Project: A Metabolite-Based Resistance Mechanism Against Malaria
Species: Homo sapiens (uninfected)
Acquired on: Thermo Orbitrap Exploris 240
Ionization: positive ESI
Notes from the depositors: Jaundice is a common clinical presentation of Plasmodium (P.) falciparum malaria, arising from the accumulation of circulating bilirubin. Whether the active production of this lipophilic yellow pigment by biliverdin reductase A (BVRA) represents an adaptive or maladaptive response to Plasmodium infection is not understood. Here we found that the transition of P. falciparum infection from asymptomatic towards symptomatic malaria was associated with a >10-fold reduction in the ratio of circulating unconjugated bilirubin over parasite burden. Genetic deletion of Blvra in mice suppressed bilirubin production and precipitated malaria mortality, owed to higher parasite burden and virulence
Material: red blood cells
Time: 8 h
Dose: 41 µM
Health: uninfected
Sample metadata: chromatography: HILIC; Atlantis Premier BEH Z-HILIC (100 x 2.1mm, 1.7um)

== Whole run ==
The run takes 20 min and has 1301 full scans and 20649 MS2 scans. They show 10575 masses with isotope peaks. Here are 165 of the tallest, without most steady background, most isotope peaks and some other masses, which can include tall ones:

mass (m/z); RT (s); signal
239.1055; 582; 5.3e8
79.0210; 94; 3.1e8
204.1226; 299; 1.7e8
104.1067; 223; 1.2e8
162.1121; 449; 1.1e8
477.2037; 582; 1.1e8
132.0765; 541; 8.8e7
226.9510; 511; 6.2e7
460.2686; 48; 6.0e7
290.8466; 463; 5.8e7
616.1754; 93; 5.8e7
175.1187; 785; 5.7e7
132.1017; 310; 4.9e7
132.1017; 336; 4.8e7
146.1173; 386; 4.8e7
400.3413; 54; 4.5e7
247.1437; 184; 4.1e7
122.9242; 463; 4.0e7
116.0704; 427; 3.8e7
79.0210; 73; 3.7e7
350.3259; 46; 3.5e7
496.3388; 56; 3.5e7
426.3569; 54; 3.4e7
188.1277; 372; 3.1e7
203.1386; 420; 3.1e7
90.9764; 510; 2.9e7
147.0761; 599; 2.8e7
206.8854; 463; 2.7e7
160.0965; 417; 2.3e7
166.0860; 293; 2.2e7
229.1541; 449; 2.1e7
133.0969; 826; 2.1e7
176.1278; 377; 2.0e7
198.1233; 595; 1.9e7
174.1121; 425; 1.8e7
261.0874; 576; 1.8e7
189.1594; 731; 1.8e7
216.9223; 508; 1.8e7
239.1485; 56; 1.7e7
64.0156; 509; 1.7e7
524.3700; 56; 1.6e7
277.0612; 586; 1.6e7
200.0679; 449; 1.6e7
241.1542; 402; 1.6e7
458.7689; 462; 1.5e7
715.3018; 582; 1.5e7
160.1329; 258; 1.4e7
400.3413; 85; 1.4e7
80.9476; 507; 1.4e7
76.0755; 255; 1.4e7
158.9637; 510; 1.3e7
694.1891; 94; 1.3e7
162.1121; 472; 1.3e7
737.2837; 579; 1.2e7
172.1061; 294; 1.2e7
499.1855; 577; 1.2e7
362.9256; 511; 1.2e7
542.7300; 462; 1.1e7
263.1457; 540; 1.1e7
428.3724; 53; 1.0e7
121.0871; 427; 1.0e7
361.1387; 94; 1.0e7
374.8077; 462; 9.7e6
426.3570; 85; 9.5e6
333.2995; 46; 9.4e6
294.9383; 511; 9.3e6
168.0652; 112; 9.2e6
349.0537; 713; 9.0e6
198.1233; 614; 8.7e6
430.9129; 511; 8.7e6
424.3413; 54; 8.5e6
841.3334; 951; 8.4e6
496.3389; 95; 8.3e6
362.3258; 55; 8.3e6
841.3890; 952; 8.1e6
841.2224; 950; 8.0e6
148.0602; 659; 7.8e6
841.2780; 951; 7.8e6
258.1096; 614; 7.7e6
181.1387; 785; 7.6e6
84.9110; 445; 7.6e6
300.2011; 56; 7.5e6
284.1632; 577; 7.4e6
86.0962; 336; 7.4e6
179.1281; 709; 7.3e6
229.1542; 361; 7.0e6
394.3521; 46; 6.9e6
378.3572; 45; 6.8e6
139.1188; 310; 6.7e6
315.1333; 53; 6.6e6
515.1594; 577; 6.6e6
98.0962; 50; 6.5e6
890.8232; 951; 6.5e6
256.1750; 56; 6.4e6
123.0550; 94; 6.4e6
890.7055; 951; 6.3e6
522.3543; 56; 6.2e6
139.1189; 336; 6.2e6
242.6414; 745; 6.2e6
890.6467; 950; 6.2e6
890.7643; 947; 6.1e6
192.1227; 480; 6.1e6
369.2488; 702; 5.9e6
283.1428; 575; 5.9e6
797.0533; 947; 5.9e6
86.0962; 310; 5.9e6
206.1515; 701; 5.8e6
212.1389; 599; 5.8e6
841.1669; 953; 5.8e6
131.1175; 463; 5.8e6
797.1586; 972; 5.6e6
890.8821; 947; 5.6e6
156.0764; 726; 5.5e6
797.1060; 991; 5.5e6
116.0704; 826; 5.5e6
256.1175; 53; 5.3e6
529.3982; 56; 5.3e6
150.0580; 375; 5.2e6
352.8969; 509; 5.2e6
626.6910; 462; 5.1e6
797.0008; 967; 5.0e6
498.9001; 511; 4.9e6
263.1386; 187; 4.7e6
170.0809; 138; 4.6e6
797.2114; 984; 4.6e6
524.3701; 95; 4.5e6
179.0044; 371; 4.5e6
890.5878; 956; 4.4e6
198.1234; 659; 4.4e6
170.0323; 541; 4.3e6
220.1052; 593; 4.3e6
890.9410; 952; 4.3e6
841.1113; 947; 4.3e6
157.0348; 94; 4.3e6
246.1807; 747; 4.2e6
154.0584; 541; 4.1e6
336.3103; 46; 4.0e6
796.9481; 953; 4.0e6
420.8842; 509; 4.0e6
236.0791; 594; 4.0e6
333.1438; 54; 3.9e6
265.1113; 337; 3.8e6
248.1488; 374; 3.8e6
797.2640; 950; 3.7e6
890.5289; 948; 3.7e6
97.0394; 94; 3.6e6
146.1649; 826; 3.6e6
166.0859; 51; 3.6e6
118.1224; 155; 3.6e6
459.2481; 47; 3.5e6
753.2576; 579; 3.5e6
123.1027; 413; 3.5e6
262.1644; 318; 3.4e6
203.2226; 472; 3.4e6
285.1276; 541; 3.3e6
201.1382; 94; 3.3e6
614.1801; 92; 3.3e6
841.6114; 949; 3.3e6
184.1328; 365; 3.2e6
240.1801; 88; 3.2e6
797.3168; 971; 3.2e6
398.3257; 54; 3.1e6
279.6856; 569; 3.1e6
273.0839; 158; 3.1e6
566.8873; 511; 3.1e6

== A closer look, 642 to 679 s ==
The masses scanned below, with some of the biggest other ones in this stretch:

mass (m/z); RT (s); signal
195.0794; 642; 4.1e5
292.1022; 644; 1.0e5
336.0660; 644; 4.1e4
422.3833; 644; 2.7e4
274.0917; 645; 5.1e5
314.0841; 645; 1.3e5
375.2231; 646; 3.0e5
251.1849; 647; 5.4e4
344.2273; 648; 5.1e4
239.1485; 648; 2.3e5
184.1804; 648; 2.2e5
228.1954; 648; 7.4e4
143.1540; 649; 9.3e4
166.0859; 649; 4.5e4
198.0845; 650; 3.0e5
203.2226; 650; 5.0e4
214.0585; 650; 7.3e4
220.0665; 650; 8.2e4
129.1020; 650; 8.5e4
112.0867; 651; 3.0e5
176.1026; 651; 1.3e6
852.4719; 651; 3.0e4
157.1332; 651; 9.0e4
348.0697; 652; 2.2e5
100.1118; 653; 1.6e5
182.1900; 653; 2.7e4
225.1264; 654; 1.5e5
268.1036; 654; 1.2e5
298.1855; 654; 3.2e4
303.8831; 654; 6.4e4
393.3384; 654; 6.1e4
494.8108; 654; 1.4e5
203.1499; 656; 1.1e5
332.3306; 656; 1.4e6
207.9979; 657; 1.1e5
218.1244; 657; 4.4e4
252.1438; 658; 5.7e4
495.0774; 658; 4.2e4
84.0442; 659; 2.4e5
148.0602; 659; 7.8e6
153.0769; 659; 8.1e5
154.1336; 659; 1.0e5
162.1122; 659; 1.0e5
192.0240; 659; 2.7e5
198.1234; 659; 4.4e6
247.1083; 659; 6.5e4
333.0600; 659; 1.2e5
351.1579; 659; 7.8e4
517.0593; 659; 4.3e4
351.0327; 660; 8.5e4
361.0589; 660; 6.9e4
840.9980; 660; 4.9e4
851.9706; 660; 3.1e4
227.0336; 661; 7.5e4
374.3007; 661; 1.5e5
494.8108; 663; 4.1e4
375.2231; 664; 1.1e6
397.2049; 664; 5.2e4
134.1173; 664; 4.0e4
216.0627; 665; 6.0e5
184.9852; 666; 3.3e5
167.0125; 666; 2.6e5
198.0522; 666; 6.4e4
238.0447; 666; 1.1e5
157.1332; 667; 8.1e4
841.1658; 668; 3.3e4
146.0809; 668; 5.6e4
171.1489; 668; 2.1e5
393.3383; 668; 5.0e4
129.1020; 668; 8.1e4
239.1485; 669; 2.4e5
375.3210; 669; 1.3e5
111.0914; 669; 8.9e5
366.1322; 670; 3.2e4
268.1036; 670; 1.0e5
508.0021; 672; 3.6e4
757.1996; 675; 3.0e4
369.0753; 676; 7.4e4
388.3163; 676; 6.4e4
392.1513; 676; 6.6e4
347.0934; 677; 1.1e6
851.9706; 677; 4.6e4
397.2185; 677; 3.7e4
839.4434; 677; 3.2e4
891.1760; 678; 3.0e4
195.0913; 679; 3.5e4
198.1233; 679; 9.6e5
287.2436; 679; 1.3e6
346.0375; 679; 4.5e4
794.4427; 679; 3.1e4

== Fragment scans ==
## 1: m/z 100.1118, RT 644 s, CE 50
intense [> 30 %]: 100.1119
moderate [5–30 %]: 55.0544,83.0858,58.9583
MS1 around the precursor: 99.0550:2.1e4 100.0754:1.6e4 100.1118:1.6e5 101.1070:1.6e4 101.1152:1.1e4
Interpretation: Ion formula C6H14N+; adduct and structure open. (p = 1.00).
Peaks:
- 100.1119: C6H14N+ (precursor)
- 83.0858: C6H11+ loss of NH3
- 55.0544: C4H7+ loss of C2H7N

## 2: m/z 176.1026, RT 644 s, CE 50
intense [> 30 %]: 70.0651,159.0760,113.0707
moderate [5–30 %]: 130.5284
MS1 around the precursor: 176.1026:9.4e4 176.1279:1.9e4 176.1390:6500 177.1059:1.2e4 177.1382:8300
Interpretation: Likely Citrulline, NC(=O)NCCCC(N)C(=O)O (C6H13N3O3, [M+H]+). (p = 0.80). Likely class: Carboxylic acids and derivatives.
Chance of each structure for C6H13N3O3 [M+H]+:
- 80% Citrulline, NC(=O)NCCCC(N)C(=O)O
- 20% other
Peaks:
- 159.0760: C6H11N2O3+ loss of NH3
- 113.0707: C5H9N2O+ loss of CH5NO2
- 70.0651: C4H8N+

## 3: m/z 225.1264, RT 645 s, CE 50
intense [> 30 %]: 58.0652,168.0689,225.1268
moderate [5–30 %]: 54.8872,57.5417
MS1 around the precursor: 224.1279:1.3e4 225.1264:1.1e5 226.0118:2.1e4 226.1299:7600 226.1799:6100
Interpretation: Ion formula C8H21N2O3S+; adduct and structure open. (p = 1.00). Likely class: Organic sulfonic acids and derivatives.
Peaks:
- 225.1268: C8H21N2O3S+ (precursor)
- 168.0689: C5H14NO3S+ loss of C3H7N
- 58.0652: C3H8N+

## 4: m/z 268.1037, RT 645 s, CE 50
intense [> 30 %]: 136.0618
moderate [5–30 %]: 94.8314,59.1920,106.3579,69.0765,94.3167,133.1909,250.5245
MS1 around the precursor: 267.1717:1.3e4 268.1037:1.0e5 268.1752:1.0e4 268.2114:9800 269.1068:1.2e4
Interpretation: Ion formula C10H14N5O4+; adduct and structure open. This scan alone may not settle the call. (p = 0.97).
Chance of each structure for C10H13N5O4 [M+H]+:
- 14% 2-(hydroxymethyl)-5-(2-imino-1H-purin-9-yl)oxolane-3,4-diol, N=c1nc2c(c[nH]1)ncn2C1OC(CO)C(O)C1O
- 4% 2-(6-aminopurin-9-yl)oxane-3,4,5-triol, Nc1ncnc2c1ncn2C1OCC(O)C(O)C1O
- 4% Adenosine, Nc1ncnc2c1ncn2C1OC(CO)C(O)C1O
- 78% other
Peaks:
- 136.0618: C5H6N5+

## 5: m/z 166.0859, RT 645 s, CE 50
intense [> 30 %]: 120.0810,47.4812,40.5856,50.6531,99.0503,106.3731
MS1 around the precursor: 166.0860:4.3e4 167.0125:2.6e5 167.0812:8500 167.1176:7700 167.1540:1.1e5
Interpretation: Ion formula C9H12NO2+; adduct and structure open. This scan alone may not settle the call. Much of the strong signal is not assigned to this ion.

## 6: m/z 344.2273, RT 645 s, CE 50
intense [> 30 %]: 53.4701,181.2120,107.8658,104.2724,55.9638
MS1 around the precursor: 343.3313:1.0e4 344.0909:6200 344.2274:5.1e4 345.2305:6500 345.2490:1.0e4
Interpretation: Ion formula probably C14H34NO8+. This scan alone may not settle the call. Much of the strong signal is not assigned to this ion.

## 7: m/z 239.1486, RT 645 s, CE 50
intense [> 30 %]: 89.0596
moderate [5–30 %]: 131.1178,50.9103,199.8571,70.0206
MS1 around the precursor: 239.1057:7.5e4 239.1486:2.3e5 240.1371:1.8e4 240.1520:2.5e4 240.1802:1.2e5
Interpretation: Ion C10H23O6+, likely [M+H]+ of C10H22O6; structure open. (p = 0.72).
Chance of each structure for C10H22O6 [M+H]+:
- 47% pentaethylene glycol, OCCOCCOCCOCCOCCO
- 53% other
Peaks:
- 89.0596: C4H9O2+

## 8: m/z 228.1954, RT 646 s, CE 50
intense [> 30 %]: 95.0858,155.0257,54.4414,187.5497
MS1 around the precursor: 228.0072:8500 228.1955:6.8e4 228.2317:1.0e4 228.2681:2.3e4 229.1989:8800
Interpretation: Ion formula C13H26NO2+; adduct and structure open. This scan alone may not settle the call. Much of the strong signal is not assigned to this ion.

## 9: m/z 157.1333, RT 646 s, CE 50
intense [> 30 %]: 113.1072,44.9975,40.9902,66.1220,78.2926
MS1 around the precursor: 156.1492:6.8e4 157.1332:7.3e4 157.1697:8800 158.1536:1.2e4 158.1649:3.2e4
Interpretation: Ion formula probably C8H17N2O+. Much of the strong signal is not assigned to this ion.

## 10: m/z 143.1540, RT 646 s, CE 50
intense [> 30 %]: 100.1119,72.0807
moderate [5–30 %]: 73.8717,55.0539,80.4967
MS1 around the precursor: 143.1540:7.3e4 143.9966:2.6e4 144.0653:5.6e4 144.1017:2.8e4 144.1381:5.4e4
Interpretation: Ion formula C8H19N2+; adduct and structure open. (p = 1.00).
Peaks:
- 100.1119: C6H14N+ loss of C2H5N
- 72.0807: C4H10N+ loss of C4H9N
- 55.0539: C4H7+ loss of C4H12N2

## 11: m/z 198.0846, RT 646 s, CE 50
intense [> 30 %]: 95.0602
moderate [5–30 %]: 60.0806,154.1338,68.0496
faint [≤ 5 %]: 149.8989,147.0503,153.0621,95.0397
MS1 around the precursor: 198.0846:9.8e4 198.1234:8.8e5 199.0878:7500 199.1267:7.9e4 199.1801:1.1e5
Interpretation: Elutes with scan 2, and together they fit one molecule, C6H13N3O3, as [M+H]+ there and [M+Na]+ here. Likely Citrulline, NC(=O)NCCCC(N)C(=O)O (C6H13N3O3, [M+Na]+). (p = 0.89) Likely class: Carboxylic acids and derivatives. This ion alone may not settle the call. The spectrum may be mixed.
Peaks:
- 95.0602: C5H7N2+
- 68.0496: C4H6N+
- 60.0806: C3H10N+

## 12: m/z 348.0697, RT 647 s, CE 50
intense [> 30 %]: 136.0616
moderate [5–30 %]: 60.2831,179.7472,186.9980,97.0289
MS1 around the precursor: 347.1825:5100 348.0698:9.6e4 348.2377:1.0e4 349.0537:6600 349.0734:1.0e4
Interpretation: [M+H]+ of C10H14N5O7P; a weak lead is adenosine 5'-monophosphate, Nc1ncnc2c1ncn2C1OC(COP(=O)(O)O)C(O)C1O or something close to it. (p = 0.53).
Chance of each structure for C10H14N5O7P [M+H]+:
- 48% adenosine 5'-monophosphate, Nc1ncnc2c1ncn2C1OC(COP(=O)(O)O)C(O)C1O
- 11% 2'-Adenylic acid, Nc1ncnc2c1ncn2C1OC(CO)C(O)C1OP(=O)(O)O
- 41% other
Peaks:
- 136.0616: C5H6N5+
- 97.0289: C5H5O2+

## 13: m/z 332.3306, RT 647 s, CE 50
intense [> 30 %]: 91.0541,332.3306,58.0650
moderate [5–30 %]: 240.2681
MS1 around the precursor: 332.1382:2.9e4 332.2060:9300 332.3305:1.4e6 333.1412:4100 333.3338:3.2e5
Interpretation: [M]+ of C23H42N: Benzyl-dimethyl-tetradecylammonium, CCCCCCCCCCCCCC[N+](C)(C)Cc1ccccc1, or an isomer much like it. (p = 0.97). Likely class: Benzene and substituted derivatives.
Peaks:
- 332.3306: C23H42N+ (precursor)
- 240.2681: C16H34N+ loss of C7H8
- 91.0541: C7H7+
- 58.0650: C3H8N+

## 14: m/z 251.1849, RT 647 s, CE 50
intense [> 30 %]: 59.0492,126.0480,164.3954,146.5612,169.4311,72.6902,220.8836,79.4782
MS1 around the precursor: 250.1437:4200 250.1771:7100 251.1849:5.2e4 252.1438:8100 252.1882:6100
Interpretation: Ion formula probably C12H27O5+. Much of the strong signal is not assigned to this ion.

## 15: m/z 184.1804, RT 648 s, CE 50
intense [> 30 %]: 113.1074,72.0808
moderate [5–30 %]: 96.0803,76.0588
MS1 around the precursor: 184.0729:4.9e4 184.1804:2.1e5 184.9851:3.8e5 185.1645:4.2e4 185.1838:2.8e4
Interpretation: Ion formula C10H22N3+; adduct and structure open. (p = 1.00).
Peaks:
- 113.1074: C6H13N2+ loss of C4H9N
- 96.0803: C6H10N+ loss of C4H12N2
- 72.0808: C4H10N+

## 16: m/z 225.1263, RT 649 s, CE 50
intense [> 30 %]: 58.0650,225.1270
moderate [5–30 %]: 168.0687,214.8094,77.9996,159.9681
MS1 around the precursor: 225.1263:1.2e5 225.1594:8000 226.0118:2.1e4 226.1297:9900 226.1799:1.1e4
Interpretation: Ion formula C8H21N2O3S+; adduct and structure open. (p = 0.94).
Peaks:
- 225.1270: C8H21N2O3S+ (precursor)
- 168.0687: C5H14NO3S+ loss of C3H7N
- 58.0650: C3H8N+

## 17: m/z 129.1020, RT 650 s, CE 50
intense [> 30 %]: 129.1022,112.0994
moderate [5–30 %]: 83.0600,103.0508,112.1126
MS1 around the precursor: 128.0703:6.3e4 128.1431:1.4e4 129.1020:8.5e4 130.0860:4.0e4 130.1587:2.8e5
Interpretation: Ion formula C6H13N2O+; adduct and structure open. (p = 1.00).
Chance of each structure for C6H12N2O [M+H]+:
- 22% 1-oxido-4-aza-1-azoniabicyclo[2.2.2]octane, [O-][N+]12CCN(CC1)CC2
- 4% 6-hydroxy-1,6-diazabicyclo[3.2.1]octane, ON1CN2CCCC1C2
- 74% other
Peaks:
- 129.1022: C6H13N2O+ (precursor)
- 83.0600: C4H7N2+ loss of C2H6O

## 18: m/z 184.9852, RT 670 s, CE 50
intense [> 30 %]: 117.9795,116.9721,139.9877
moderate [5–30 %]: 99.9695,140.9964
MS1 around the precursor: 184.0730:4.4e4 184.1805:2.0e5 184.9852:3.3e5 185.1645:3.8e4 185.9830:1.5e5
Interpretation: Likely inorganic or metal-containing ion. (p = 0.80)

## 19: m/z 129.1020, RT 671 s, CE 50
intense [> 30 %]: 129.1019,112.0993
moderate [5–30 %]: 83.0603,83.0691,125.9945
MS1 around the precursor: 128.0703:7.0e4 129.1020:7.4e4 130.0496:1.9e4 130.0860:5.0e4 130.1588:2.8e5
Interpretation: Ion C6H13N2O+, likely [M+H]+ of C6H12N2O; structure open. (p = 0.76).
Chance of each structure for C6H12N2O [M+H]+:
- 28% N-(3,4,5,6-tetrahydro-2H-azepin-7-yl)hydroxylamine, ONC1=NCCCCC1
- 5% 1-oxido-2-aza-1-azoniabicyclo[2.2.2]octane, [O-][N+]12CCC(CC1)CN2
- 3% CC1=NNC(C)(CO)C1 (in silico)
- 64% other
Peaks:
- 129.1019: C6H13N2O+ (precursor)
- 83.0603: C4H7N2+ loss of C2H6O

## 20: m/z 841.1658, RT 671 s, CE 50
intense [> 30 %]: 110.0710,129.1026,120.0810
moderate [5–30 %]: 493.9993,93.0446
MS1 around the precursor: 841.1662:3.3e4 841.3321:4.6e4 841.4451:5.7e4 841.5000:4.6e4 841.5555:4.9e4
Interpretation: Fragments with one fitting formula: 120.0810 C8H10N+, 110.0710 C5H8N3+, 93.0446 C5H5N2+. Commonly read as 120.0810 (phenylalanine immonium), 110.0710 (histidine immonium), though other structures fit. The spectrum may be mixed.

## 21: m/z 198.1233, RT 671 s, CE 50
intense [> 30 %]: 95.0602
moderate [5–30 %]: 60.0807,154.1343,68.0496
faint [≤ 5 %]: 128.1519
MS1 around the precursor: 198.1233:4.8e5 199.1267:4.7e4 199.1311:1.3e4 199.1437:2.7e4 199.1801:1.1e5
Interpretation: Likely Hercynine, C[N+](C)(C)C(Cc1cnc[nH]1)C(=O)[O-] (C9H15N3O2, [M+H]+). (p = 0.71).
Chance of each structure for C9H15N3O2 [M+H]+:
- 71% Hercynine, C[N+](C)(C)C(Cc1cnc[nH]1)C(=O)[O-]
- 29% other
Peaks:
- 154.1343: C8H16N3+ loss of CO2
- 95.0602: C5H7N2+
- 68.0496: C4H6N+
- 60.0807: C3H10N+ protonated trimethylamine

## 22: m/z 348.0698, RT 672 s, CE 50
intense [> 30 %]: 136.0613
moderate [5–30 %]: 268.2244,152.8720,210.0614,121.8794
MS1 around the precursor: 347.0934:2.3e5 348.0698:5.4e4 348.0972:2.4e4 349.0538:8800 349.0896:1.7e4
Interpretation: Ion C10H15N5O7P+, likely [M+H]+ of C10H14N5O7P; structure open. (p = 0.76).
Peaks:
- 136.0613: C5H6N5+

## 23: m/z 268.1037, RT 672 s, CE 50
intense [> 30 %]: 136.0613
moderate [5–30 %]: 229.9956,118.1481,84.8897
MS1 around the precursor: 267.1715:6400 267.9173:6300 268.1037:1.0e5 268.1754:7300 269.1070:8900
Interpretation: Ion formula probably C10H14N5O4+. (p = 0.84).
Chance of each structure for C10H13N5O4 [M+H]+:
- 16% 2-(hydroxymethyl)-5-(2-imino-1H-purin-9-yl)oxolane-3,4-diol, N=c1nc2c(c[nH]1)ncn2C1OC(CO)C(O)C1O
- 6% Adenosine, Nc1ncnc2c1ncn2C1OC(CO)C(O)C1O
- 4% 2-(6-aminopurin-9-yl)oxane-3,4,5-triol, Nc1ncnc2c1ncn2C1OCC(O)C(O)C1O
- 74% other
Peaks:
- 136.0613: C5H6N5+

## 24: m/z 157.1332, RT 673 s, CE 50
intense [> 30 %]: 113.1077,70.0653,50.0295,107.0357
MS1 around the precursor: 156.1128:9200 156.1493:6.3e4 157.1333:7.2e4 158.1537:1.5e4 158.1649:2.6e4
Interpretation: Ion C8H17N2O+, likely [M+H]+ of C8H16N2O; structure open. (p = 0.79).
Peaks:
- 113.1077: C6H13N2+ loss of C2H4O
- 70.0653: C4H8N+ loss of C4H9NO

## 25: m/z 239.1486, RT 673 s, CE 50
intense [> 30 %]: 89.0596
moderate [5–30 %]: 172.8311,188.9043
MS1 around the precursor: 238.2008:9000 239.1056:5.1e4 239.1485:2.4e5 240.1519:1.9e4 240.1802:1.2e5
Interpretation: [M+H]+ of C10H22O6; best candidate, uncertain: pentaethylene glycol, OCCOCCOCCOCCOCCO. (p = 0.51).
Chance of each structure for C10H22O6 [M+H]+:
- 51% pentaethylene glycol, OCCOCCOCCOCCOCCO
- 49% other
Peaks:
- 89.0596: C4H9O2+

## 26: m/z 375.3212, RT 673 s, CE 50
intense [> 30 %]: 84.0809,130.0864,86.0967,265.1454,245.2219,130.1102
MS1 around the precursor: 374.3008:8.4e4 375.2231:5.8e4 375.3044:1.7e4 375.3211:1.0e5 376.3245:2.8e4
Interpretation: Ion formula probably C20H43N2O4+. (p = 0.79).
Peaks:
- 245.2219: C13H29N2O2+
- 130.0864: C6H12NO2+
- 86.0967: C5H12N+
- 84.0809: C5H10N+

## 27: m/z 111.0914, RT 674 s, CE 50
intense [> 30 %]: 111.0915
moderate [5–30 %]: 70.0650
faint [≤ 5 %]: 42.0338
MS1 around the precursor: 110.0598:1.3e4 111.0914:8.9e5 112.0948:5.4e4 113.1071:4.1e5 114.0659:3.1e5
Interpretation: Ion formula C6H11N2+; adduct and structure open. This scan alone may not settle the call. (p = 0.97).
Peaks:
- 111.0915: C6H11N2+ (precursor)
- 70.0650: C4H8N+ loss of C2H3N
- 42.0338: C2H4N+ loss of C4H7N

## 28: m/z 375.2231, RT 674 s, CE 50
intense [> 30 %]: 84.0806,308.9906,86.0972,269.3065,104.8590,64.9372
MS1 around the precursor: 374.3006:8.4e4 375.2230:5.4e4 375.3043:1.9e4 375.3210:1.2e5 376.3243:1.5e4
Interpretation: Ion formula C16H31N4O6+; adduct and structure open. This scan alone may not settle the call. Much of the strong signal is not assigned to this ion. The spectrum may be mixed.

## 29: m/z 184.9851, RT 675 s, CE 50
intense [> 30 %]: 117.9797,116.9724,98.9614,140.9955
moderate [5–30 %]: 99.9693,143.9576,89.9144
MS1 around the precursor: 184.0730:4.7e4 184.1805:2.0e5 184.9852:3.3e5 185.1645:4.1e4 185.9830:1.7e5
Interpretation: Likely inorganic or metal-containing ion. (p = 0.80)

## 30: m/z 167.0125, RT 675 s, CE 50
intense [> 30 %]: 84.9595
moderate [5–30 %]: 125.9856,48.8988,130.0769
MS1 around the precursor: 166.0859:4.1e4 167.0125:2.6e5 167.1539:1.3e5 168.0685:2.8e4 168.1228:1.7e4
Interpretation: Likely inorganic or metal-containing ion. (p = 0.65)

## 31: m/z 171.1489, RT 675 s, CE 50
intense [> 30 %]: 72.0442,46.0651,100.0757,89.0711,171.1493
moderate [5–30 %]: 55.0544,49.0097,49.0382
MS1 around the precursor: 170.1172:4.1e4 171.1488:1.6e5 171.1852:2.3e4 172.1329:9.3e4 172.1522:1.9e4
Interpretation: Ion formula C9H19N2O+; adduct and structure open. (p = 1.00). Likely class: Organic carbonic acids and derivatives.
Peaks:
- 171.1493: C9H19N2O+ (precursor)
- 100.0757: C5H10NO+ loss of C4H9N
- 89.0711: C3H9N2O+ loss of C6H10
- 72.0442: C3H6NO+ loss of C6H13N
- 55.0544: C4H7+
- 46.0651: C2H8N+

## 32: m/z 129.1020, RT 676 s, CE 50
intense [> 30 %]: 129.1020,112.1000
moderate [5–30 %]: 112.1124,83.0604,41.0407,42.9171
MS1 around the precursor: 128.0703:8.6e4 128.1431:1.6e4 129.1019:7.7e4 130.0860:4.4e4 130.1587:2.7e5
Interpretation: Ion formula C6H13N2O+; adduct and structure open. (p = 0.98).
Chance of each structure for C6H12N2O [M+H]+:
- 28% N-(3,4,5,6-tetrahydro-2H-azepin-7-yl)hydroxylamine, ONC1=NCCCCC1
- 72% other
Peaks:
- 129.1020: C6H13N2O+ (precursor)
- 83.0604: C4H7N2+ loss of C2H6O

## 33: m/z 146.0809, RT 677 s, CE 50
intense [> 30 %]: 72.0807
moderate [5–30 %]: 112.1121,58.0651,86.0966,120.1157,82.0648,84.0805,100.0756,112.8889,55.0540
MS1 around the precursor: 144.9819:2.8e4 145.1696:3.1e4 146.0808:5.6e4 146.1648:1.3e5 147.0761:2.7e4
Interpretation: Ion C6H12NO3+, likely [M+H]+ of C6H11NO3; structure open. (p = 0.93).
Peaks:
- 100.0756: C5H10NO+ loss of CH2O2
- 84.0805: C5H10N+ loss of CH2O3
- 82.0648: C5H8N+ loss of CH2O2 + H2O
- 72.0807: C4H10N+ loss of C2H2O3
- 58.0651: C3H8N+ loss of C3H4O3
- 55.0540: C4H7+ loss of C2H5NO3

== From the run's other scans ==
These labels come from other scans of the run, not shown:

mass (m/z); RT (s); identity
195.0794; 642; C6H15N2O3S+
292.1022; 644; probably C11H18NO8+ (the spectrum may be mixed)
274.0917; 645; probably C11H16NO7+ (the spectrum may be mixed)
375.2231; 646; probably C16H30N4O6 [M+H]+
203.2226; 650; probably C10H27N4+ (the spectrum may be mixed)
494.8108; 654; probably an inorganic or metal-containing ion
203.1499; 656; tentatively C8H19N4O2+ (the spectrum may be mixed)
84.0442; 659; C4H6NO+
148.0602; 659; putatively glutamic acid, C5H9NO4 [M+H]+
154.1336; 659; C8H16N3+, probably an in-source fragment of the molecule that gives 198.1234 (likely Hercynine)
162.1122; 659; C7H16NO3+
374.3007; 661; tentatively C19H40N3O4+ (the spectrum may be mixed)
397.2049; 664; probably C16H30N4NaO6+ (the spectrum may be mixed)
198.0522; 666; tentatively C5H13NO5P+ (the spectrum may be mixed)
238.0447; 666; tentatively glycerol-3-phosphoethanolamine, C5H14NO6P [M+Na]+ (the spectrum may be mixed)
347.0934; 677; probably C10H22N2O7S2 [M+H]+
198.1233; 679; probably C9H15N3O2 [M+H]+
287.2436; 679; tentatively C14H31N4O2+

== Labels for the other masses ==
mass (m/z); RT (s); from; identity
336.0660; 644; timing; probably [M+2Na-H]+ of the molecule that gives 292.1022 (C11H17NO8)
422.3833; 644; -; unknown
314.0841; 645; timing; probably [M+Na]+ of the molecule that gives 292.1022 (C11H17NO8)
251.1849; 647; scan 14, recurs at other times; tentatively C12H27O5+ (the spectrum may be mixed) (perhaps background, or a peak's tail)
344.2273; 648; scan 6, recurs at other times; tentatively C14H34NO8+ (the spectrum may be mixed) (perhaps background, or a peak's tail)
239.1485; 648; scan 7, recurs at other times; probably C10H22O6 [M+H]+ (perhaps background, or a peak's tail)
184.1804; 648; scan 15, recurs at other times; C10H22N3+ (perhaps background, or a peak's tail)
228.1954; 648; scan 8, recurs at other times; probably C13H26NO2+ (the spectrum may be mixed) (perhaps background, or a peak's tail)
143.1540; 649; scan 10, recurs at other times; C8H19N2+ (perhaps background, or a peak's tail)
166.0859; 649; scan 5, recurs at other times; probably C9H12NO2+ (the spectrum may be mixed) (perhaps background, or a peak's tail)
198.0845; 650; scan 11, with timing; probably [M+Na]+ of the molecule that gives 176.1026 (likely Citrulline)
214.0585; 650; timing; probably [M+K]+ of the molecule that gives 176.1026 (likely Citrulline)
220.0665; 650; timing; probably [M+2Na-H]+ of the molecule that gives 176.1026 (likely Citrulline)
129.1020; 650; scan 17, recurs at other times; C6H13N2O+ (perhaps background, or a peak's tail)
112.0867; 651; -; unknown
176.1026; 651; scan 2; likely Citrulline, C6H13N3O3 [M+H]+
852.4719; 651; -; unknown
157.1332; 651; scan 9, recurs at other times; tentatively C8H17N2O+ (the spectrum may be mixed) (perhaps background, or a peak's tail)
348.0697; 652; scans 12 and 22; tentatively adenosine 5'-monophosphate or an isomer, C10H14N5O7P [M+H]+
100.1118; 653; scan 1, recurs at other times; C6H14N+ (perhaps background, or a peak's tail)
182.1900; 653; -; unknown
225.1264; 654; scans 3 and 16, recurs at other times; C8H21N2O3S+ (perhaps background, or a peak's tail)
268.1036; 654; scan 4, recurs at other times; probably C10H14N5O4+ (perhaps background, or a peak's tail)
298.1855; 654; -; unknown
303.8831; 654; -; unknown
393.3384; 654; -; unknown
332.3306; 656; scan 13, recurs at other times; Benzyl-dimethyl-tetradecylammonium or an isomer, C23H42N [M]+, usually a lab contaminant (perhaps background, or a peak's tail)
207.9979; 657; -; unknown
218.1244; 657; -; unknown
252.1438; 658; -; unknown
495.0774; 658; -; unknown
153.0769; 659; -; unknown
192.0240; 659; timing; probably [M+2Na-H]+ of the molecule that gives 148.0602 (putatively glutamic acid)
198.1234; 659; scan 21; likely Hercynine, C9H15N3O2 [M+H]+
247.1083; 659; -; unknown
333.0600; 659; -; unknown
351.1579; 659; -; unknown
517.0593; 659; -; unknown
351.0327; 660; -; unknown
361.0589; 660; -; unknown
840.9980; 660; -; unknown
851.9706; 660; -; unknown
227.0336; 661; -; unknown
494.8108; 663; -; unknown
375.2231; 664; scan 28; probably C16H31N4O6+ (the spectrum may be mixed)
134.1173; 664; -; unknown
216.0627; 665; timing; probably [M+H]+ of the molecule that gives 238.0447 (tentatively glycerol-3-phosphoethanolamine)
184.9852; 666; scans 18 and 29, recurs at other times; probably an inorganic or metal-containing ion (perhaps background, or a peak's tail)
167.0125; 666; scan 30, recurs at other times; probably an inorganic or metal-containing ion (perhaps background, or a peak's tail)
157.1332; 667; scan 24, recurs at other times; probably C8H16N2O [M+H]+ (perhaps background, or a peak's tail)
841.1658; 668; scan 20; unknown
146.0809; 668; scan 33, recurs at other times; probably C6H11NO3 [M+H]+ (perhaps background, or a peak's tail)
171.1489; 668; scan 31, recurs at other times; C9H19N2O+ (perhaps background, or a peak's tail)
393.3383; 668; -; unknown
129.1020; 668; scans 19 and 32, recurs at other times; probably C6H12N2O [M+H]+ (perhaps background, or a peak's tail)
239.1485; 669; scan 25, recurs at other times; tentatively pentaethylene glycol, C10H22O6 [M+H]+, usually a lab contaminant (perhaps background, or a peak's tail)
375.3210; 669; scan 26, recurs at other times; tentatively C20H43N2O4+ (perhaps background, or a peak's tail)
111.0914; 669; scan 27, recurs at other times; probably C6H11N2+ (perhaps background, or a peak's tail)
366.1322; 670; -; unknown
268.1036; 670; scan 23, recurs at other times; tentatively C10H14N5O4+ (perhaps background, or a peak's tail)
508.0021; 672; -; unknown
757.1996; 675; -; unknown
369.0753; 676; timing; probably [M+Na]+ of the molecule that gives 347.0934 (C10H22N2O7S2)
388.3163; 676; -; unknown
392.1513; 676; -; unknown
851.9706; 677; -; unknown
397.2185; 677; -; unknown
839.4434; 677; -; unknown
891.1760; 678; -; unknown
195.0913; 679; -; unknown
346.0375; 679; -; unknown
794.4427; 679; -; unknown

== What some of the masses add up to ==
- At 644 s, 3 masses probably come from one molecule, C11H17NO8: 292.1022 [M+H]+, 314.0841 [M+Na]+ and 336.0660 [M+2Na-H]+.
- At 651 s, 4 masses probably come from one molecule, likely Citrulline (C6H13N3O3): 176.1026 [M+H]+, 198.0845 [M+Na]+, 214.0585 [M+K]+ and 220.0665 [M+2Na-H]+.
- At 659 s, 2 masses probably come from one molecule, likely Hercynine (C9H15N3O2): 198.1234 [M+H]+ and 154.1336 fragment.
- At 659 s, 2 masses probably come from one molecule, putatively glutamic acid (C5H9NO4): 148.0602 [M+H]+ and 192.0240 [M+2Na-H]+.
- At 666 s, 2 masses probably come from one molecule, tentatively glycerol-3-phosphoethanolamine (C5H14NO6P): 238.0447 [M+Na]+ and 216.0627 [M+H]+.
- At 677 s, 2 masses probably come from one molecule, C10H22N2O7S2: 347.0934 [M+H]+ and 369.0753 [M+Na]+.